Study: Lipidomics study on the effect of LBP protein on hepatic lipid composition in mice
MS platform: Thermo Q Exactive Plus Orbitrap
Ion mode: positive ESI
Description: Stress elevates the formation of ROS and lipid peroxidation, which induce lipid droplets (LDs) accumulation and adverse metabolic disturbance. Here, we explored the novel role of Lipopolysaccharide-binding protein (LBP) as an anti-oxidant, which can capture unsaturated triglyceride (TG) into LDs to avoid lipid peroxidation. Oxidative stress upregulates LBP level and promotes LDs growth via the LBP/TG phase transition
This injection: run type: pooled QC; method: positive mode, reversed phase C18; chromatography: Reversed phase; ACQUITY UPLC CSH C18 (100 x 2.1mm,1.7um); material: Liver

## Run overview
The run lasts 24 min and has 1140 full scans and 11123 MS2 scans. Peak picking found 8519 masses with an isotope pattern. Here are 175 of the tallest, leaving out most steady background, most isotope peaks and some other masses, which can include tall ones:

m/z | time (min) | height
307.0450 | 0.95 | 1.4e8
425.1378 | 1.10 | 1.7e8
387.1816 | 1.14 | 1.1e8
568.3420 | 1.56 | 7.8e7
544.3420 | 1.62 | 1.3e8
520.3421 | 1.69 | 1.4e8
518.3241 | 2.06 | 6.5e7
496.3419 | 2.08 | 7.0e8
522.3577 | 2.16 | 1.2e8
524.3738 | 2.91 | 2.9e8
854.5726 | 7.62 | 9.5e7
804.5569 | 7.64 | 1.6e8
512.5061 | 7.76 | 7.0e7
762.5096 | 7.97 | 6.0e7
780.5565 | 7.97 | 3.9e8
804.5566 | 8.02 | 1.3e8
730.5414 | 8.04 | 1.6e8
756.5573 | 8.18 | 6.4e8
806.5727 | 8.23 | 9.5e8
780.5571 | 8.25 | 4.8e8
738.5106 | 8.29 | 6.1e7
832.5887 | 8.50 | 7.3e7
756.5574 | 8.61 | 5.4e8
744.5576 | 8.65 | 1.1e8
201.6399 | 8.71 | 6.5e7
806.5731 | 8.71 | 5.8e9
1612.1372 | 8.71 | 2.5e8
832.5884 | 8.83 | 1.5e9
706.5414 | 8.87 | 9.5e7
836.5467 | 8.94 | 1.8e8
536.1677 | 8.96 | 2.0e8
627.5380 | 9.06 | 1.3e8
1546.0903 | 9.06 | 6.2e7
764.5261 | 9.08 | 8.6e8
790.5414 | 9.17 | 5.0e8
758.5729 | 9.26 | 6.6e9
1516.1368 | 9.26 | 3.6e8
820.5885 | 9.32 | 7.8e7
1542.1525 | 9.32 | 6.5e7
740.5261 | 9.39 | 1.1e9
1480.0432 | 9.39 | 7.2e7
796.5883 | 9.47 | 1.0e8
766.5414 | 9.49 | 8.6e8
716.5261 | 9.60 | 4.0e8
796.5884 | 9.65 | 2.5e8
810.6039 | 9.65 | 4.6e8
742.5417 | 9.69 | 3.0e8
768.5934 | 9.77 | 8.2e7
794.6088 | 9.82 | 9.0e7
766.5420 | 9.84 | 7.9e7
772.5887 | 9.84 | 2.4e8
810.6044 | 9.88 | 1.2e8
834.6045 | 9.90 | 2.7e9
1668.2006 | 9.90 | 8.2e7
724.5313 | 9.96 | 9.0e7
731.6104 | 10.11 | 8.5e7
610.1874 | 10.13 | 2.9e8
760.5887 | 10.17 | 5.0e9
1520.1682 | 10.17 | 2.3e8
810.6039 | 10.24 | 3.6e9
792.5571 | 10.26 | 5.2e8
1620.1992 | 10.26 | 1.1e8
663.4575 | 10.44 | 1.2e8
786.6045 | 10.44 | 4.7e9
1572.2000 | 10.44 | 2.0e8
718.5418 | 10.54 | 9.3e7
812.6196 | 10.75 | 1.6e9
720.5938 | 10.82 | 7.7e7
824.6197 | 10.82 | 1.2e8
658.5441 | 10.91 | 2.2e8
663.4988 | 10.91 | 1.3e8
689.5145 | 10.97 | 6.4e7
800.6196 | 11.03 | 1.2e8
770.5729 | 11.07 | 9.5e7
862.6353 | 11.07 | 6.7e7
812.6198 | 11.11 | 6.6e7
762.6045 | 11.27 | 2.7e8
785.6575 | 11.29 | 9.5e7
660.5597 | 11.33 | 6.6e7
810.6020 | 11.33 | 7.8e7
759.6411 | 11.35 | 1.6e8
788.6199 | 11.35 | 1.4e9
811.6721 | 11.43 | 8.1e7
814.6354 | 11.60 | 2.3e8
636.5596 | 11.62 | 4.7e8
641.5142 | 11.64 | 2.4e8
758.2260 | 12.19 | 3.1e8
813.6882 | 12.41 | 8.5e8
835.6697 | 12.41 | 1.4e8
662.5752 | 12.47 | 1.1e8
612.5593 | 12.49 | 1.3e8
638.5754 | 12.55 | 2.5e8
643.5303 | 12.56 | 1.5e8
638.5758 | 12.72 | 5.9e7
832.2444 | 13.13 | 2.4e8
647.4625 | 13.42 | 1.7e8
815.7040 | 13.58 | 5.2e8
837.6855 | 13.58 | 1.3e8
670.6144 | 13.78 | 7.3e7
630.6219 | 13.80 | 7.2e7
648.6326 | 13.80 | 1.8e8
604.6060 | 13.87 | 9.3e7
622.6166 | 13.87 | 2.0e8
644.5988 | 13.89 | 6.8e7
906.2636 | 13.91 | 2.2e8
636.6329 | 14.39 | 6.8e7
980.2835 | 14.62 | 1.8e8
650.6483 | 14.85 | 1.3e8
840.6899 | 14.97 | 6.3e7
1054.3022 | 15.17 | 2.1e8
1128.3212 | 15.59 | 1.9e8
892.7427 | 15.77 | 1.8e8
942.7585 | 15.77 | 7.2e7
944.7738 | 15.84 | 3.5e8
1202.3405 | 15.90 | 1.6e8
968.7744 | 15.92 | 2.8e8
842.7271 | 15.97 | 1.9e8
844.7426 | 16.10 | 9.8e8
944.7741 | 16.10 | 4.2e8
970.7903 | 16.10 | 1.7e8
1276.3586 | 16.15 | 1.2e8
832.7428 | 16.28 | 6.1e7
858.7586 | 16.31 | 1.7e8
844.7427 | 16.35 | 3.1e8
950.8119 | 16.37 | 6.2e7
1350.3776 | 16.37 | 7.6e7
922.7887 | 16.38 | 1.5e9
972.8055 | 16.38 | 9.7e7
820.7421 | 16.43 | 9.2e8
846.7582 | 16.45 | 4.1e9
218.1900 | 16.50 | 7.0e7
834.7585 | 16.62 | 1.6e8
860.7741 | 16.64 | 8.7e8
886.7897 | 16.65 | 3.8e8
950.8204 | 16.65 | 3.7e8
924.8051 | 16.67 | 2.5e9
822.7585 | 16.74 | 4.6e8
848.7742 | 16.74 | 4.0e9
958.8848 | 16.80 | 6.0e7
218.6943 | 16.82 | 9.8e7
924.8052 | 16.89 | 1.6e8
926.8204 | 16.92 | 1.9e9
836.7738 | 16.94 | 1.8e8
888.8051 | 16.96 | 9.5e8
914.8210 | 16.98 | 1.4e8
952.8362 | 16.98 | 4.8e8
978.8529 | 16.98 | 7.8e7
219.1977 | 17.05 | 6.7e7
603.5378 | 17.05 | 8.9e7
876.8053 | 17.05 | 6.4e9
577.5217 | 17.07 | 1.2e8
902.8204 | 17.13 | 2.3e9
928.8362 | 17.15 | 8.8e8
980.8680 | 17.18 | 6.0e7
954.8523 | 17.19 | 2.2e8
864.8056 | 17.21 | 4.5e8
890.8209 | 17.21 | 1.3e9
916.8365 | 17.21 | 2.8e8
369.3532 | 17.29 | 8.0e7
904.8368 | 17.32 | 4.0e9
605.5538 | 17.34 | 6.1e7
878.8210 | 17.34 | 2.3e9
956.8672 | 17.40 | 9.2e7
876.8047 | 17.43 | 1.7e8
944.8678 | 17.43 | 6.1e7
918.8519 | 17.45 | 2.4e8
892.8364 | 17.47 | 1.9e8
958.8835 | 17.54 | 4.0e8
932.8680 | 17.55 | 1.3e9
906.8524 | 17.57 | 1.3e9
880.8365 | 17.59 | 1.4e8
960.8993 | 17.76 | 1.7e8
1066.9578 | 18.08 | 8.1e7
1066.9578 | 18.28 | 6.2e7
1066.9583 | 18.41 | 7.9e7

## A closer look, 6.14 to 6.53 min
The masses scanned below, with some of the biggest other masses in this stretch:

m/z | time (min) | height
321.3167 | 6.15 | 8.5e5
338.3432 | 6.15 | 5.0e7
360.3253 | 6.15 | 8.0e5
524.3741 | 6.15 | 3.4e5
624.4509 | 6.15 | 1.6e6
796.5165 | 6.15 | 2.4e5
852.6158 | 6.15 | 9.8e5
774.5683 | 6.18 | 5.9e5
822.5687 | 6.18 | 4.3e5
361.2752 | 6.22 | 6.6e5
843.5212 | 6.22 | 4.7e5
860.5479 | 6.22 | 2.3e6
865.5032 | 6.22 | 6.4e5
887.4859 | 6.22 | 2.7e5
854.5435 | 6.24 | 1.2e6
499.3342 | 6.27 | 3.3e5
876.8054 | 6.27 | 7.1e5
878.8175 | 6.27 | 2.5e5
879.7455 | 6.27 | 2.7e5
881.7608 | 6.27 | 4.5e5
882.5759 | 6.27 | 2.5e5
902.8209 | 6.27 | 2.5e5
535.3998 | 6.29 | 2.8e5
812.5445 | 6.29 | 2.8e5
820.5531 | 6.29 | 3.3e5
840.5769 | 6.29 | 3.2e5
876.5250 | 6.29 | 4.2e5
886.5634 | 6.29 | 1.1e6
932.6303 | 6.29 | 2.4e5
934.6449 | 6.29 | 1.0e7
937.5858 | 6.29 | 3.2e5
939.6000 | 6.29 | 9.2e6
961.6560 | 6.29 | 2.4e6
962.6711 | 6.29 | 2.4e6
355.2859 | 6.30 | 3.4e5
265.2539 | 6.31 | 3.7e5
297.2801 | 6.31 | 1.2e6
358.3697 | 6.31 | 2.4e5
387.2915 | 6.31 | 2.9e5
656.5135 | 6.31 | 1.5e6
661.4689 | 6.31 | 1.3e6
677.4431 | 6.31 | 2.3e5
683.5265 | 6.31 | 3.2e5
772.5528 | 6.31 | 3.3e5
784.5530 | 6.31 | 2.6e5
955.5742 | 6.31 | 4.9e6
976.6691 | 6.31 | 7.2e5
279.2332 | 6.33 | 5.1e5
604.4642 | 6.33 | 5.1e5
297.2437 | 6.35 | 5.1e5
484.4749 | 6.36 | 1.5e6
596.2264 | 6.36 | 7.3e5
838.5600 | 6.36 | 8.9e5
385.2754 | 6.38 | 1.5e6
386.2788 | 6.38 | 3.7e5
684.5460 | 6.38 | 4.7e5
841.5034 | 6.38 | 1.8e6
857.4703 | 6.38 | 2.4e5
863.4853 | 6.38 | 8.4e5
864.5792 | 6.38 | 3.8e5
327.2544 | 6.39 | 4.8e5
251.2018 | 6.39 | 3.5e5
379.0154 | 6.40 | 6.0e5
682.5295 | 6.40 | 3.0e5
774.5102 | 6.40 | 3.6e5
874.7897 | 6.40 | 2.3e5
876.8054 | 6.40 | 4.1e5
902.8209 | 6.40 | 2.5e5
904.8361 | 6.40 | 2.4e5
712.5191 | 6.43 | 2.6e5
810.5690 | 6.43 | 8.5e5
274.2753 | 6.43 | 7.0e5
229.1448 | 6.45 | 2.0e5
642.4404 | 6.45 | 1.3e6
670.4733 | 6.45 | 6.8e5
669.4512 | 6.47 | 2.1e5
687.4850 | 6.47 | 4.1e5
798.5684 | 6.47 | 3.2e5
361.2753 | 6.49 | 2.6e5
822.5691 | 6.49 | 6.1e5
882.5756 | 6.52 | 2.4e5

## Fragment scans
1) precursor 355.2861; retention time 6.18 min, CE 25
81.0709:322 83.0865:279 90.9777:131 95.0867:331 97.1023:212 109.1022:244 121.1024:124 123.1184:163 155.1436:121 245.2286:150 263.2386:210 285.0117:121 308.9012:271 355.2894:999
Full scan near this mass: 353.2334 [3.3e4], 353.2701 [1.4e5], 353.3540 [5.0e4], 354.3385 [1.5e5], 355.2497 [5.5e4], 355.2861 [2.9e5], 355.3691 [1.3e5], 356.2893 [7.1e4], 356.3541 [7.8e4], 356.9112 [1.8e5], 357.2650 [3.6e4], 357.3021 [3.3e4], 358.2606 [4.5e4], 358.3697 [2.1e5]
Composition C21H39O4+; not identified further. (p = 0.99).
Peak formulas, by exact mass:
  355.2894: C21H39O4+ (precursor)
  263.2386: C18H31O+
  245.2286: C18H29+
  155.1436: C10H19O+
  123.1184: C9H15+
  121.1024: C9H13+
  109.1022: C8H13+
  97.1023: C7H13+
  95.0867: C7H11+
  83.0865: C6H11+
  81.0709: C6H9+

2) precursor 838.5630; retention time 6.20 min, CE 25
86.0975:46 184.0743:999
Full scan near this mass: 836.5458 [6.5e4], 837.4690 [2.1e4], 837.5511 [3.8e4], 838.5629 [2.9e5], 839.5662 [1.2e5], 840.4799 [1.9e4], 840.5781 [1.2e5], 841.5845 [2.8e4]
Composition C46H81NO10P+; not identified further. (p = 0.97).
Peak formulas, by exact mass:
  184.0743: C5H15NO4P+
  86.0975: C5H12N+

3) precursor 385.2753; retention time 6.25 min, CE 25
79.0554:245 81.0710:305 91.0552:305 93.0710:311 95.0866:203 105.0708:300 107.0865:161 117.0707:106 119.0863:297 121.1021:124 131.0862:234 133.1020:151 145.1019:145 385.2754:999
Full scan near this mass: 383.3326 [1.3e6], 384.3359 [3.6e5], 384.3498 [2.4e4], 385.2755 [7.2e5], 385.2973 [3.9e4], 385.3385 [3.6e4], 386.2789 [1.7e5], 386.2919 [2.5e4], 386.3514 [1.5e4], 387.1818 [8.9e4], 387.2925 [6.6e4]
Composition C25H37O3+; not identified further. (p = 1.00).
Peak formulas, by exact mass:
  385.2754: C25H37O3+ (precursor)
  145.1019: C11H13+
  133.1020: C10H13+
  131.0862: C10H11+
  121.1021: C9H13+
  119.0863: C9H11+
  117.0707: C9H9+
  107.0865: C8H11+
  105.0708: C8H9+
  95.0866: C7H11+
  93.0710: C7H9+
  91.0552: C7H7+
  81.0710: C6H9+
  79.0554: C6H7+

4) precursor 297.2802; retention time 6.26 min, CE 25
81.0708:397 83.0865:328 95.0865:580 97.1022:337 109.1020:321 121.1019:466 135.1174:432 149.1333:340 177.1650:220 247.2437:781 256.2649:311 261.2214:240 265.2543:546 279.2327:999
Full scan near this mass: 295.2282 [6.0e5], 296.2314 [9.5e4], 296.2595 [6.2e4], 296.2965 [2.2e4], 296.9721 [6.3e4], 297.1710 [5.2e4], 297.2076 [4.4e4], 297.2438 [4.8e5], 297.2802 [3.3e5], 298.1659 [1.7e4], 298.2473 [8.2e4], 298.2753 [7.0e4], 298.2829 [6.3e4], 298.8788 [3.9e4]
Composition C19H37O2+; not identified further. (p = 1.00) The spectrum may be mixed.
Peak formulas, by exact mass:
  265.2543: C18H33O+
  247.2437: C18H31+
  149.1333: C11H17+
  135.1174: C10H15+
  121.1019: C9H13+
  109.1020: C8H13+
  97.1022: C7H13+
  95.0865: C7H11+
  83.0865: C6H11+
  81.0708: C6H9+

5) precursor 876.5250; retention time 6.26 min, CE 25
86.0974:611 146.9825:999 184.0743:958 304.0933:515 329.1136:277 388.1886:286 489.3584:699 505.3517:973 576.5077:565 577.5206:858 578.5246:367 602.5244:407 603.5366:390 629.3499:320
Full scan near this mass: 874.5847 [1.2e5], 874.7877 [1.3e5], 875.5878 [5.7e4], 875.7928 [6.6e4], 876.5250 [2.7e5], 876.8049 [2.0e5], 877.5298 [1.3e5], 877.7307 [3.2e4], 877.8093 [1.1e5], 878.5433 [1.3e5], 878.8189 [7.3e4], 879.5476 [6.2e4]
By mass alone: 86.0974 C5H12N+. Formula: undetermined. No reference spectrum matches.

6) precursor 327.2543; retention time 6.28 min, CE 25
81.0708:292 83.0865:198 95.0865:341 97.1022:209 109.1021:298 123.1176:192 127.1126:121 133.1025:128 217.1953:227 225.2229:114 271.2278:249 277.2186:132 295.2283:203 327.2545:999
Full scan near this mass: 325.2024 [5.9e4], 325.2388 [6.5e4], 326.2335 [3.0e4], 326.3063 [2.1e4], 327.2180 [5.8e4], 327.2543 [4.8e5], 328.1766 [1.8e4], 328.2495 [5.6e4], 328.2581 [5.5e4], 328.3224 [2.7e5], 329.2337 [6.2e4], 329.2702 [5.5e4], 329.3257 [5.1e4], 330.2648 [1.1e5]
Composition C19H35O4+; not identified further. (p = 0.98).
Peak formulas, by exact mass:
  327.2545: C19H35O4+ (precursor)
  295.2283: C18H31O3+
  277.2186: C18H29O2+
  225.2229: C15H29O+
  133.1025: C10H13+
  127.1126: C8H15O+
  123.1176: C9H15+
  109.1021: C8H13+
  97.1022: C7H13+
  95.0865: C7H11+
  83.0865: C6H11+
  81.0708: C6H9+

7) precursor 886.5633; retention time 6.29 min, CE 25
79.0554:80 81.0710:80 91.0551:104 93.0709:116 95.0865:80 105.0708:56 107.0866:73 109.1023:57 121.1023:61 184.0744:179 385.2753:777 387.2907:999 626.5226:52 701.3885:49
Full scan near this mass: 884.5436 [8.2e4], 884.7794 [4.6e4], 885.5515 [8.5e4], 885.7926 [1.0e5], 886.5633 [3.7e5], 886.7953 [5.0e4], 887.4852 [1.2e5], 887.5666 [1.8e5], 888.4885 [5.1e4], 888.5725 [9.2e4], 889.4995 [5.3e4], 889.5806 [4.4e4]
Composition C50H81NO10P+; not identified further. (p = 0.99). Likely class: Glycerophospholipids.
Peak formulas, by exact mass:
  701.3885: C39H58O9P+
  385.2753: C18H42O6P+
  184.0744: C5H15NO4P+
  121.1023: C9H13+
  109.1023: C8H13+
  107.0866: C8H11+
  105.0708: C8H9+
  95.0865: C7H11+
  93.0709: C7H9+
  91.0551: C7H7+
  81.0710: C6H9+
  79.0554: C6H7+

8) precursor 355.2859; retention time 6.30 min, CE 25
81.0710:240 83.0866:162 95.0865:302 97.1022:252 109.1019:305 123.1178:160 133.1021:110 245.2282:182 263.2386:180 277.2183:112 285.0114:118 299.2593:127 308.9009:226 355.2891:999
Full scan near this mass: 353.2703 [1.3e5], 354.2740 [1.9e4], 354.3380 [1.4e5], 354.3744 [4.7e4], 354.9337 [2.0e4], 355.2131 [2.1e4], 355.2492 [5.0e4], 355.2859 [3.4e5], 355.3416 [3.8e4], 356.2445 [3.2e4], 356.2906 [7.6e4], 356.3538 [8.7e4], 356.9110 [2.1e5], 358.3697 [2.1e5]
Composition C21H39O4+; not identified further. (p = 0.99).
Peak formulas, by exact mass:
  355.2891: C21H39O4+ (precursor)
  277.2183: C18H29O2+
  263.2386: C18H31O+
  245.2282: C18H29+
  133.1021: C10H13+
  123.1178: C9H15+
  109.1019: C8H13+
  97.1022: C7H13+
  95.0865: C7H11+
  83.0866: C6H11+
  81.0710: C6H9+

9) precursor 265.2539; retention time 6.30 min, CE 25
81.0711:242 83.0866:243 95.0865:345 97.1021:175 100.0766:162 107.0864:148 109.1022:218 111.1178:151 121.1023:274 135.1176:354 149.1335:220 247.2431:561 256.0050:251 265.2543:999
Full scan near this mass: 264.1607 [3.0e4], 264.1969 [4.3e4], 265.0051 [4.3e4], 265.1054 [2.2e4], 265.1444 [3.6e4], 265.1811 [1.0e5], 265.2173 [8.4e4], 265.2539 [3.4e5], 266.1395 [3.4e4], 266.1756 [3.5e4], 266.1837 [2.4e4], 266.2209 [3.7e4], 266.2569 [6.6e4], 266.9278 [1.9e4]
Composition C18H33O+; not identified further. Possibly formed in the source. (p = 1.00).
Peak formulas, by exact mass:
  265.2543: C18H33O+ (precursor)
  149.1335: C11H17+
  135.1176: C10H15+
  121.1023: C9H13+
  111.1178: C8H15+
  109.1022: C8H13+
  107.0864: C8H11+
  97.1021: C7H13+
  95.0865: C7H11+
  83.0866: C6H11+
  81.0711: C6H9+

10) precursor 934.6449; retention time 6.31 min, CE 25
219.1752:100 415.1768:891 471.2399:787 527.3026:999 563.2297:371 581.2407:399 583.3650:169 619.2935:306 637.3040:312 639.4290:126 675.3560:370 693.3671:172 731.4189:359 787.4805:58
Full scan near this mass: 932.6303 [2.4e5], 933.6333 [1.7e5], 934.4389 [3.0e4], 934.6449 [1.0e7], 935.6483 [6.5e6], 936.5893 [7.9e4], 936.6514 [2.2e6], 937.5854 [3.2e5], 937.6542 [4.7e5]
Tentative composition C56H88NO10+.

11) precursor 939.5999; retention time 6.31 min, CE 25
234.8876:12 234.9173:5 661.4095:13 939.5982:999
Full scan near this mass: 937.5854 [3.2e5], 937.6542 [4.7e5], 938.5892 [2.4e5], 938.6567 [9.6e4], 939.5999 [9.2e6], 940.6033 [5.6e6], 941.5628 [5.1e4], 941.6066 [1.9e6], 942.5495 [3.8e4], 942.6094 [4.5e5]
Elutes with scan 10, and the two masses fit one molecule, C56H84O10, as [M+NH4]+ there and [M+Na]+ here. That would make the ion C56H84NaO10+.

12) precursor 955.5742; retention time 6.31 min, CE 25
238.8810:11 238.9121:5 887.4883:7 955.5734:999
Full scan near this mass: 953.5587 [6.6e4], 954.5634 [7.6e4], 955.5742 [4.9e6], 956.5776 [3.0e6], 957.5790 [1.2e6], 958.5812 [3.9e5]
Elutes with scan 10, and together they fit one molecule, C56H84O10, as [M+NH4]+ there and [M+K]+ here. So this ion is probably C56H84KO10+.

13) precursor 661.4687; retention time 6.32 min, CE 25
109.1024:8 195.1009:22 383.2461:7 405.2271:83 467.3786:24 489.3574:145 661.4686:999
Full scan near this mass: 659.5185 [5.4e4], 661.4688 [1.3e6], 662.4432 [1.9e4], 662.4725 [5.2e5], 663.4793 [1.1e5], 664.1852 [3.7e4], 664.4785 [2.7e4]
Tentative composition C37H66NaO8+.
Peak formulas, by exact mass:
  661.4686: C37H66NaO8+ (precursor)
  489.3574: C28H50NaO5+
  467.3786: C28H51O5+
  405.2271: C21H34NaO6+
  383.2461: C21H35O6+
  195.1009: C9H16NaO3+
  109.1024: C8H13+

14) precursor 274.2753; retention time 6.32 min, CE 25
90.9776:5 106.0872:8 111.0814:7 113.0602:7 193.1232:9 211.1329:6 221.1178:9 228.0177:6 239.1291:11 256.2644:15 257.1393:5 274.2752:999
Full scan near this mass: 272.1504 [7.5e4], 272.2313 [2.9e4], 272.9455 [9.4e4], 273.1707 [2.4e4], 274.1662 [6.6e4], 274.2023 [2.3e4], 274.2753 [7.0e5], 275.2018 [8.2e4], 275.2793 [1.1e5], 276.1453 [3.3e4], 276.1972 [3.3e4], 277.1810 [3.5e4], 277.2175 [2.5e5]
Tentative composition C16H36NO2+.

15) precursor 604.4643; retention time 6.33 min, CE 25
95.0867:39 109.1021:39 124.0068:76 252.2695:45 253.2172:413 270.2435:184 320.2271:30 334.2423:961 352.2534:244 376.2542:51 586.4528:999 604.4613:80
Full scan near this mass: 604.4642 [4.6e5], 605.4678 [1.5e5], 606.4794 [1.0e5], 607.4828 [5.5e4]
C33H66NO6S+; most likely C33H65NO6S as [M+H]+. No structure assigned.

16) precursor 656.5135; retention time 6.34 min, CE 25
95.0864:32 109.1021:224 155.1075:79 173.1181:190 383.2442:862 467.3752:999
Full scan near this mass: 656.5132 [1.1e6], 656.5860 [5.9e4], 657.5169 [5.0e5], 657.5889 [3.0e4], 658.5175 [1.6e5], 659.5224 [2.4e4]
Comes out with scan 13, and the two masses fit one molecule, C37H66O8, as [M+Na]+ there and [M+NH4]+ here. So this ion is probably C37H70NO8+.
Peak formulas, by exact mass:
  467.3752: C28H51O5+
  173.1181: C9H17O3+
  155.1075: C9H15O2+
  109.1021: C8H13+

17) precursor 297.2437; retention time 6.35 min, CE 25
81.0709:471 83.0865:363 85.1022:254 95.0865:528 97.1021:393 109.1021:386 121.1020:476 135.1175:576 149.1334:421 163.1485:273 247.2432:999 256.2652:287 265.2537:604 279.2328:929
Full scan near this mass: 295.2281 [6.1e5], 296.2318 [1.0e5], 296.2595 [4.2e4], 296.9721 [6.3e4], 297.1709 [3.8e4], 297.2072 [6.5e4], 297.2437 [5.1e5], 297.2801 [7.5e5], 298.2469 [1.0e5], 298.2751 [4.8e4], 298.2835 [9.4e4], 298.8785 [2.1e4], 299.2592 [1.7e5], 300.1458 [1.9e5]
Composition C18H33O3+; not identified further. (p = 0.99) The spectrum may be mixed.
Candidates for C18H34O4 [M+H-H2O]+, with the chance of each:
  Octadecanedioic acid, O=C(O)CCCCCCCCCCCCCCCCC(=O)O, p=6%
  3-decanoyloxyoctanoic acid, CCCCCCCCCC(=O)OC(CCCCC)CC(=O)O, p=5%
  none of these, p=89%
Peak formulas, by exact mass:
  149.1334: C11H17+
  135.1175: C10H15+
  121.1020: C9H13+
  109.1021: C8H13+
  97.1021: C7H13+
  95.0865: C7H11+
  85.1022: C6H13+
  83.0865: C6H11+
  81.0709: C6H9+

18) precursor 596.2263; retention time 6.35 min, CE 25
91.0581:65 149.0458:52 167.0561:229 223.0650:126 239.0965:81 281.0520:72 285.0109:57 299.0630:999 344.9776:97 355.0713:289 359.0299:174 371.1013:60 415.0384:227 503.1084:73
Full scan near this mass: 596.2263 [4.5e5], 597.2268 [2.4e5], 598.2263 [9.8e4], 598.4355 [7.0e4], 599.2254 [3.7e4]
Likely siloxane background ion. (p = 0.95)

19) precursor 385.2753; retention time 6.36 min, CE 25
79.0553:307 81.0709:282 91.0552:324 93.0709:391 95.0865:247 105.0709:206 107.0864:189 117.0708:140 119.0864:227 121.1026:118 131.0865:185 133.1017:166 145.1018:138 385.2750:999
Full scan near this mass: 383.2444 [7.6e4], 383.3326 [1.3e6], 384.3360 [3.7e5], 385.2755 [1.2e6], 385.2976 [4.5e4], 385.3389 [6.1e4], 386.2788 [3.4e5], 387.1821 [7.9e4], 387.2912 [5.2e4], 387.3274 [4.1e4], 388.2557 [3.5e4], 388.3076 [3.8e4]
Composition C25H37O3+; not identified further. Possibly formed in the source. (p = 1.00).
Peak formulas, by exact mass:
  385.2750: C25H37O3+ (precursor)
  145.1018: C11H13+
  133.1017: C10H13+
  131.0865: C10H11+
  121.1026: C9H13+
  119.0864: C9H11+
  117.0708: C9H9+
  107.0864: C8H11+
  105.0709: C8H9+
  95.0865: C7H11+
  93.0709: C7H9+
  91.0552: C7H7+
  81.0709: C6H9+
  79.0553: C6H7+

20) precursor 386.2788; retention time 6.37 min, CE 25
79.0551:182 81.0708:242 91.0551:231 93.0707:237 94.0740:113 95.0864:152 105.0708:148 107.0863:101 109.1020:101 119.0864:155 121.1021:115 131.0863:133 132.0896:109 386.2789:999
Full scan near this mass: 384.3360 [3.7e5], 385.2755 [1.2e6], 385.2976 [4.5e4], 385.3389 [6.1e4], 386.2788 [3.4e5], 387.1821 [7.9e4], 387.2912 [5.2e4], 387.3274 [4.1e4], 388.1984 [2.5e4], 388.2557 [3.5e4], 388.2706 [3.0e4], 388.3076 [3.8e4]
C25H37O3+; most likely C25H38O4 as [M+H-H2O]+. No structure assigned. The selected precursor is its M+1 isotope peak. (p = 0.75)

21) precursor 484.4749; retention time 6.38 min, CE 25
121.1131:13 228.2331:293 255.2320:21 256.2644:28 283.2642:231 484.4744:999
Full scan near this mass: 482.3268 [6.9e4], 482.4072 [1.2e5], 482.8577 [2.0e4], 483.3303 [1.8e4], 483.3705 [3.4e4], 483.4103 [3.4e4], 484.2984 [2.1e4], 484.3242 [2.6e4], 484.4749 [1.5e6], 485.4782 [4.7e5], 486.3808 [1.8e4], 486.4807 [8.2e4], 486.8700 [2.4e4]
Tentative composition C30H62NO3+.

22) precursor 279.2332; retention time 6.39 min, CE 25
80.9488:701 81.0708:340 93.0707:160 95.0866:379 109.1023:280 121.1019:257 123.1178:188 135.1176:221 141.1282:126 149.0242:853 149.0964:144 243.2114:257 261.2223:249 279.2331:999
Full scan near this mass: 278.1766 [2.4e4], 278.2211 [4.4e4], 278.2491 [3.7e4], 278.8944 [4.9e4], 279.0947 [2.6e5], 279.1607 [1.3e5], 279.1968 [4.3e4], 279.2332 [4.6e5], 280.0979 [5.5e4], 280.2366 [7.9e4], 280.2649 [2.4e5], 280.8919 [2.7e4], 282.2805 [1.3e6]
Composition C18H31O2+; not identified further. (p = 1.00) Likely class: Fatty Acyls. The spectrum may be mixed.
Peak formulas, by exact mass:
  279.2331: C18H31O2+ (precursor)
  149.0964: C10H13O+
  141.1282: C9H17O+
  135.1176: C10H15+
  123.1178: C9H15+
  121.1019: C9H13+
  109.1023: C8H13+
  95.0866: C7H11+
  93.0707: C7H9+
  81.0708: C6H9+

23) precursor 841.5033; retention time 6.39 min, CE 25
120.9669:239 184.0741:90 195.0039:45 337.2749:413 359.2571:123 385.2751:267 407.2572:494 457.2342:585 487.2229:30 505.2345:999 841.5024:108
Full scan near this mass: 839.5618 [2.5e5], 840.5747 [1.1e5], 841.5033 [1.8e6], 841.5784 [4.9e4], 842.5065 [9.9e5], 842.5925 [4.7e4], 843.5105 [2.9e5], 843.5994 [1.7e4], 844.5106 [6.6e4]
Tentative composition C46H75NaO10P+. (p = 0.90). Likely class: Glycerophospholipids.
Peak formulas, by exact mass:
  841.5024: C46H75NaO10P+ (precursor)
  407.2572: C18H41NaO6P+
  337.2749: C19H38NaO3+
  195.0039: C3H9NaO6P+

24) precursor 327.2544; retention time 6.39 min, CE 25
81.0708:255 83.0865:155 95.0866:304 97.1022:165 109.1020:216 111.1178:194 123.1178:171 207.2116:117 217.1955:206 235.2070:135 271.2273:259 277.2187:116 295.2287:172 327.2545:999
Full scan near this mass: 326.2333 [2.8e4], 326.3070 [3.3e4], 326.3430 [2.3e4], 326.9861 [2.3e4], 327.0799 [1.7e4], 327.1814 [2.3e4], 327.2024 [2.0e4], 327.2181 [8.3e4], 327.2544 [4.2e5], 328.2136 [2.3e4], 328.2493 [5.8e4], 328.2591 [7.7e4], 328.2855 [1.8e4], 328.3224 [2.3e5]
Composition C19H35O4+; not identified further. (p = 0.97).
Peak formulas, by exact mass:
  327.2545: C19H35O4+ (precursor)
  295.2287: C18H31O3+
  277.2187: C18H29O2+
  235.2070: C16H27O+
  207.2116: C15H27+
  123.1178: C9H15+
  111.1178: C8H15+
  109.1020: C8H13+
  97.1022: C7H13+
  95.0866: C7H11+
  83.0865: C6H11+
  81.0708: C6H9+

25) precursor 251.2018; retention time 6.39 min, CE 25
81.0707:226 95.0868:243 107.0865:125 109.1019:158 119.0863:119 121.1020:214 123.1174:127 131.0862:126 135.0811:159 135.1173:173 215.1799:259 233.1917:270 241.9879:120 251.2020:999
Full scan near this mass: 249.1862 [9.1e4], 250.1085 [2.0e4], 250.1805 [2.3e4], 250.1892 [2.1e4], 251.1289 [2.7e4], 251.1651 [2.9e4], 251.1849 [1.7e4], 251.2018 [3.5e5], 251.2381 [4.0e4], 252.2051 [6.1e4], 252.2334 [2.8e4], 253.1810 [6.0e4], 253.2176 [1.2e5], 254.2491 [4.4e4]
Composition C16H27O2+; not identified further. (p = 1.00).
Peak formulas, by exact mass:
  251.2020: C16H27O2+ (precursor)
  233.1917: C16H25O+
  135.1173: C10H15+
  135.0811: C9H11O+
  131.0862: C10H11+
  123.1174: C9H15+
  121.1020: C9H13+
  119.0863: C9H11+
  109.1019: C8H13+
  107.0865: C8H11+
  95.0868: C7H11+
  81.0707: C6H9+

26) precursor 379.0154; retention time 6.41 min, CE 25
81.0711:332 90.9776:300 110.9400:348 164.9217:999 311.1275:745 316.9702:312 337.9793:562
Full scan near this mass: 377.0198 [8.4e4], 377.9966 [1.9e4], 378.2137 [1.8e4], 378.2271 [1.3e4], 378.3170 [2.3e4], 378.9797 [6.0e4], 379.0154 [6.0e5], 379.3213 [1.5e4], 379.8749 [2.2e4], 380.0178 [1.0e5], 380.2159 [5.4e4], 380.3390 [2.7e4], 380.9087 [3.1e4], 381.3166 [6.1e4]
Likely inorganic or metal-containing ion. (p = 0.65)

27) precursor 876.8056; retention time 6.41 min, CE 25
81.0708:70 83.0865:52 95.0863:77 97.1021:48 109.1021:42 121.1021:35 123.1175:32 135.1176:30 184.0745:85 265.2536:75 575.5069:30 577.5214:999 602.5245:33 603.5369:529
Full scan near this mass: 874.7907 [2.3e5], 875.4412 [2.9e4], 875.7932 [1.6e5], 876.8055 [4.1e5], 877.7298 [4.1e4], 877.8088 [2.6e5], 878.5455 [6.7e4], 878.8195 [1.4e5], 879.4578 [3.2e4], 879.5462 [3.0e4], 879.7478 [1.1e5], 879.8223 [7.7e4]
triacylglycerol; TG 52:2; C55H102O6; [M+NH4]+. Only the total of carbons and double bonds is known.
Peak formulas, by exact mass:
  109.1021: C8H13+
  97.1021: C7H13+
  95.0863: C7H11+
  83.0865: C6H11+
  81.0708: C6H9+

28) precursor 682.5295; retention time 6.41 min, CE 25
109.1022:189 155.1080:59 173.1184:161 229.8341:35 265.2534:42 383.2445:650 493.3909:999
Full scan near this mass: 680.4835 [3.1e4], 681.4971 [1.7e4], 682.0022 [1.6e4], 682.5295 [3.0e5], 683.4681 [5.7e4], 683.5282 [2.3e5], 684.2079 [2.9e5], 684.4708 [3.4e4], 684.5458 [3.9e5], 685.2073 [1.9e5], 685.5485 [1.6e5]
Tentative composition C39H72NO8+.
Peak formulas, by exact mass:
  493.3909: C30H53O5+
  383.2445: C21H35O6+
  173.1184: C9H17O3+
  155.1080: C9H15O2+
  109.1022: C8H13+

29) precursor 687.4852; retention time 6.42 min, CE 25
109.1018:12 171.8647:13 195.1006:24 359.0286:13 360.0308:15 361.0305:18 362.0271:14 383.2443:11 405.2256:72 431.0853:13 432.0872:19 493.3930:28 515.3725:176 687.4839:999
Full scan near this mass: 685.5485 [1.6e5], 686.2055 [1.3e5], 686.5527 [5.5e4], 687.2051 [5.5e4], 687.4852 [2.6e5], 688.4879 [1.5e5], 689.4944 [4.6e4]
Composition C39H68NaO8+; not identified further. Another ion of the same compound would help confirm this.

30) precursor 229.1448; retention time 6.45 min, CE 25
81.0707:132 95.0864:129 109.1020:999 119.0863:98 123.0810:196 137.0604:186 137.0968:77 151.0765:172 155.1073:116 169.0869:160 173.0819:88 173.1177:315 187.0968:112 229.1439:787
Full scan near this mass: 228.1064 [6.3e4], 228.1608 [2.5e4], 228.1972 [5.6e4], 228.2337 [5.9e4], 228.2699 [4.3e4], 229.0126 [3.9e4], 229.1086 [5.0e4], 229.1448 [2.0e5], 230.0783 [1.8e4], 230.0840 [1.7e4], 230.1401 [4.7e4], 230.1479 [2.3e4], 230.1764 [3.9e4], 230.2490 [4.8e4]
By mass alone: 109.1020 C8H13+, 95.0864 C7H11+, 81.0707 C6H9+. Formula: undetermined. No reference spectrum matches.

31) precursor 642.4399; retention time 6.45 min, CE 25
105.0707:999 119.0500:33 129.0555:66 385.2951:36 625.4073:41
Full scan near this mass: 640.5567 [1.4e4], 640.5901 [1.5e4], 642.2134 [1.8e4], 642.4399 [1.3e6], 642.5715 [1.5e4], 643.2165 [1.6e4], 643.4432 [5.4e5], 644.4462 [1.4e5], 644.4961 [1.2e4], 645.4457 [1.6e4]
Tentative composition C38H60NO7+. (p = 0.63).
Candidates for C38H56O7 [M+NH4]+, with the chance of each:
  CCCCCCCCCCCCCCCC(=O)OCC(O)C1OC(c2ccc(C)cc2)OC2COC(c3ccc(C)cc3)OC21 (in silico), p=16%
  none of these, p=84%
Peak formulas, by exact mass:
  129.0555: C6H9O3+
  105.0707: C8H9+

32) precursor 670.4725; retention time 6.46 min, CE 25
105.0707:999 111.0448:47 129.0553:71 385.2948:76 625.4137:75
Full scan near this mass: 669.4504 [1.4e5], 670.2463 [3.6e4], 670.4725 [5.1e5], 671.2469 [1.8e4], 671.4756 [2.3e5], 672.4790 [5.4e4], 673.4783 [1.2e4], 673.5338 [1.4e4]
C40H64NO7+; most likely C40H60O7 as [M+NH4]+. No structure assigned. A better scan would help confirm this. (p = 0.74).
Peak formulas, by exact mass:
  625.4137: C38H57O7+
  129.0553: C6H9O3+
  111.0448: C6H7O2+
  105.0707: C8H9+

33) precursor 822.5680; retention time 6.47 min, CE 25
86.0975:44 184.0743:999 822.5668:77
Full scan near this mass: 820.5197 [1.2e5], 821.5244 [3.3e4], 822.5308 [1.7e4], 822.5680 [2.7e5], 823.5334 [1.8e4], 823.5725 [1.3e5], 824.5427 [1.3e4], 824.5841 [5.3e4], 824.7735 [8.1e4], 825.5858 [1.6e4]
C46H81NO9P+; most likely C46H80NO9P as [M+H]+. No structure assigned. (p = 0.89). Likely class: Glycerophospholipids.
Peak formulas, by exact mass:
  822.5668: C46H81NO9P+ (precursor)
  184.0743: C5H15NO4P+
  86.0975: C5H12N+

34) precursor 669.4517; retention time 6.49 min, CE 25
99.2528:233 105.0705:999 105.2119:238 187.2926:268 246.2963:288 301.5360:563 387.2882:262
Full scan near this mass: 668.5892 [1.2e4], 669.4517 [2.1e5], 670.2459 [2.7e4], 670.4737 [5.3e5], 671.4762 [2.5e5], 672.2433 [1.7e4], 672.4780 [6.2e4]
Tentative composition C39H66KO6+. Another ion of the same compound would help confirm this. Much of the strong signal is not assigned to this ion.

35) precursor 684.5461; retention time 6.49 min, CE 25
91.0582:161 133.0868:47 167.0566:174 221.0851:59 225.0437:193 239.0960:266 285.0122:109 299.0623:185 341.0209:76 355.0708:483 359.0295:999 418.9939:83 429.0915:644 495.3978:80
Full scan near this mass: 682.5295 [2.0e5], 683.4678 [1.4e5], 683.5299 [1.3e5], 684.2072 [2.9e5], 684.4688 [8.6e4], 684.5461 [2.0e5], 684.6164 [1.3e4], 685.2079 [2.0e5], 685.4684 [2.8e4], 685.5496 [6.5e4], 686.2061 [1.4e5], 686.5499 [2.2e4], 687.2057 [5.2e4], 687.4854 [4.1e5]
Likely siloxane background ion. (p = 0.95) The spectrum may be mixed.

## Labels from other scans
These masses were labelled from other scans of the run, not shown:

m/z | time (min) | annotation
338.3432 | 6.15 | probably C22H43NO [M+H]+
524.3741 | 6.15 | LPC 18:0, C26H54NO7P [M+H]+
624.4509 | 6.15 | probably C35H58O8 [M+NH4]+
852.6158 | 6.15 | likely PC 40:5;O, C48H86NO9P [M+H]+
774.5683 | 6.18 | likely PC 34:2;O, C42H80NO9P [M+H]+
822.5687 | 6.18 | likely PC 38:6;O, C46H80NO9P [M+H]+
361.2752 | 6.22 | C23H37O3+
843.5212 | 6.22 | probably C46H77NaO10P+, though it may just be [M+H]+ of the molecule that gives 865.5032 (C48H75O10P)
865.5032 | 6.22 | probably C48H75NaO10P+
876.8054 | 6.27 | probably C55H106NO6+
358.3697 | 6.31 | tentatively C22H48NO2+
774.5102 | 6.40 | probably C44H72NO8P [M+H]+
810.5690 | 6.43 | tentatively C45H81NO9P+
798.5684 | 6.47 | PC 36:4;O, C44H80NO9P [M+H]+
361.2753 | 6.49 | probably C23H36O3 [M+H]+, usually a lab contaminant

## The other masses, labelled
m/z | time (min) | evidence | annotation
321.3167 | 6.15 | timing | probably [M+H-NH3]+ of the molecule that gives 338.3432 (C22H43NO)
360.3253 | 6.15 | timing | probably [M+Na]+ of the molecule that gives 338.3432 (C22H43NO)
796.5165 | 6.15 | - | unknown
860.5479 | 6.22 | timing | probably [M+NH4]+ of the molecule that gives 865.5032 (C48H75O10P)
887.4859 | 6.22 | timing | probably [M+2Na-H]+ of the molecule that gives 865.5032 (C48H75O10P)
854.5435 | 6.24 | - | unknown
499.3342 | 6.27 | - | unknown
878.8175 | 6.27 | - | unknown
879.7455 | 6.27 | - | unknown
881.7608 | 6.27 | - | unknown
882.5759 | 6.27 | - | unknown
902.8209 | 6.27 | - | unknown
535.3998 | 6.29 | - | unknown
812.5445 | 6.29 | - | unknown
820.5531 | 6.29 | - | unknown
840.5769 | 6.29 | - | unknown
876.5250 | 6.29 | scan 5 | unknown
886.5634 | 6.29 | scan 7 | C50H81NO10P+
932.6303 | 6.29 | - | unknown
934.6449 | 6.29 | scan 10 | tentatively C56H88NO10+, which with 939.6000 and 955.5742 fits [M+NH4]+ of C56H84O10
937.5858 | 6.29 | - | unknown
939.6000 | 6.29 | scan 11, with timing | probably [M+Na]+ of the molecule that gives 934.6449 (tentatively C56H84O10)
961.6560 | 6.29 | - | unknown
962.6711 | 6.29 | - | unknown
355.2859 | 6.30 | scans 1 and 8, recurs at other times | C21H39O4+ (perhaps background, or a peak's tail)
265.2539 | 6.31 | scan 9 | C18H33O+
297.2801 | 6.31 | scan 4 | C19H37O2+ (the spectrum may be mixed)
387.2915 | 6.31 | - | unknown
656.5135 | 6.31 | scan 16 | tentatively C37H70NO8+, which with 661.4689 and 677.4431 fits [M+NH4]+ of C37H66O8
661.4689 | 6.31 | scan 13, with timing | probably [M+Na]+ of the molecule that gives 656.5135 (tentatively C37H66O8)
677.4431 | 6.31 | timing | probably [M+K]+ of the molecule that gives 656.5135 (tentatively C37H66O8)
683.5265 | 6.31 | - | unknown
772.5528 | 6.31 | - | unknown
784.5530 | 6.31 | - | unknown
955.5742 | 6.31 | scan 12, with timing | probably [M+K]+ of the molecule that gives 934.6449 (tentatively C56H84O10)
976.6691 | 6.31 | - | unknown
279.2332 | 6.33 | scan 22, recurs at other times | C18H31O2+ (the spectrum may be mixed) (perhaps background, or a peak's tail)
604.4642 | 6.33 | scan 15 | probably C33H65NO6S [M+H]+
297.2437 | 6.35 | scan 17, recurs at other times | C18H33O3+ (the spectrum may be mixed) (perhaps background, or a peak's tail)
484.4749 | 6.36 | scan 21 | tentatively C30H62NO3+
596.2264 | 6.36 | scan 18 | probably a siloxane background ion
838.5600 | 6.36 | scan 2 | C46H81NO10P+
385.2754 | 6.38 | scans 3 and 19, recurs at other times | C25H37O3+ (perhaps background, or a peak's tail)
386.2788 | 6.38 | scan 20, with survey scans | probably an isotope peak of 385.2754
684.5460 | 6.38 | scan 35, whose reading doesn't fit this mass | unknown
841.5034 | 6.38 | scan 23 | tentatively C46H75NaO10P+
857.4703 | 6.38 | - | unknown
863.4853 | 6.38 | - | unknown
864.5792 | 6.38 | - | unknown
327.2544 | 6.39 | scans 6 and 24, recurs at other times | C19H35O4+ (perhaps background, or a peak's tail)
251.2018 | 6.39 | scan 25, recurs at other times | C16H27O2+ (perhaps background, or a peak's tail)
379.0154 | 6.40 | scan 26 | probably an inorganic or metal-containing ion
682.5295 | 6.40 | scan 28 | tentatively C39H72NO8+
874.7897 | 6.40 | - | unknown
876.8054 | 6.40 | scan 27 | TG 52:2, C55H102O6 [M+NH4]+
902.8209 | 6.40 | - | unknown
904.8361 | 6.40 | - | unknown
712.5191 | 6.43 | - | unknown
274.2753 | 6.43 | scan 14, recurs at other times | tentatively C16H36NO2+ (perhaps background, or a peak's tail)
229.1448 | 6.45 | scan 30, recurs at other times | unknown (perhaps background, or a peak's tail)
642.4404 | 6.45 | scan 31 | tentatively C38H60NO7+
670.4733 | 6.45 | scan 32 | probably C40H60O7 [M+NH4]+
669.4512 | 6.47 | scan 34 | tentatively C39H66KO6+ (the spectrum may be mixed)
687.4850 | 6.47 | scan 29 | probably C39H68NaO8+
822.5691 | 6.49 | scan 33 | probably C46H80NO9P [M+H]+
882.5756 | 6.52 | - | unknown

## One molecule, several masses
- At 6.15 min, 3 masses probably come from one molecule, C22H43NO: 338.3432 [M+H]+, 360.3253 [M+Na]+ and 321.3167 [M+H-NH3]+.
- At 6.22 min, 3 masses probably come from one molecule, C48H75O10P: 865.5032 [M+Na]+, 860.5479 [M+NH4]+ and 887.4859 [M+2Na-H]+.
- At 6.29 min, 3 masses probably come from one molecule, C56H84O10: 934.6449 [M+NH4]+, 939.6000 [M+Na]+ and 955.5742 [M+K]+.
- At 6.31 min, 3 masses probably come from one molecule, C37H66O8: 656.5135 [M+NH4]+, 661.4689 [M+Na]+ and 677.4431 [M+K]+.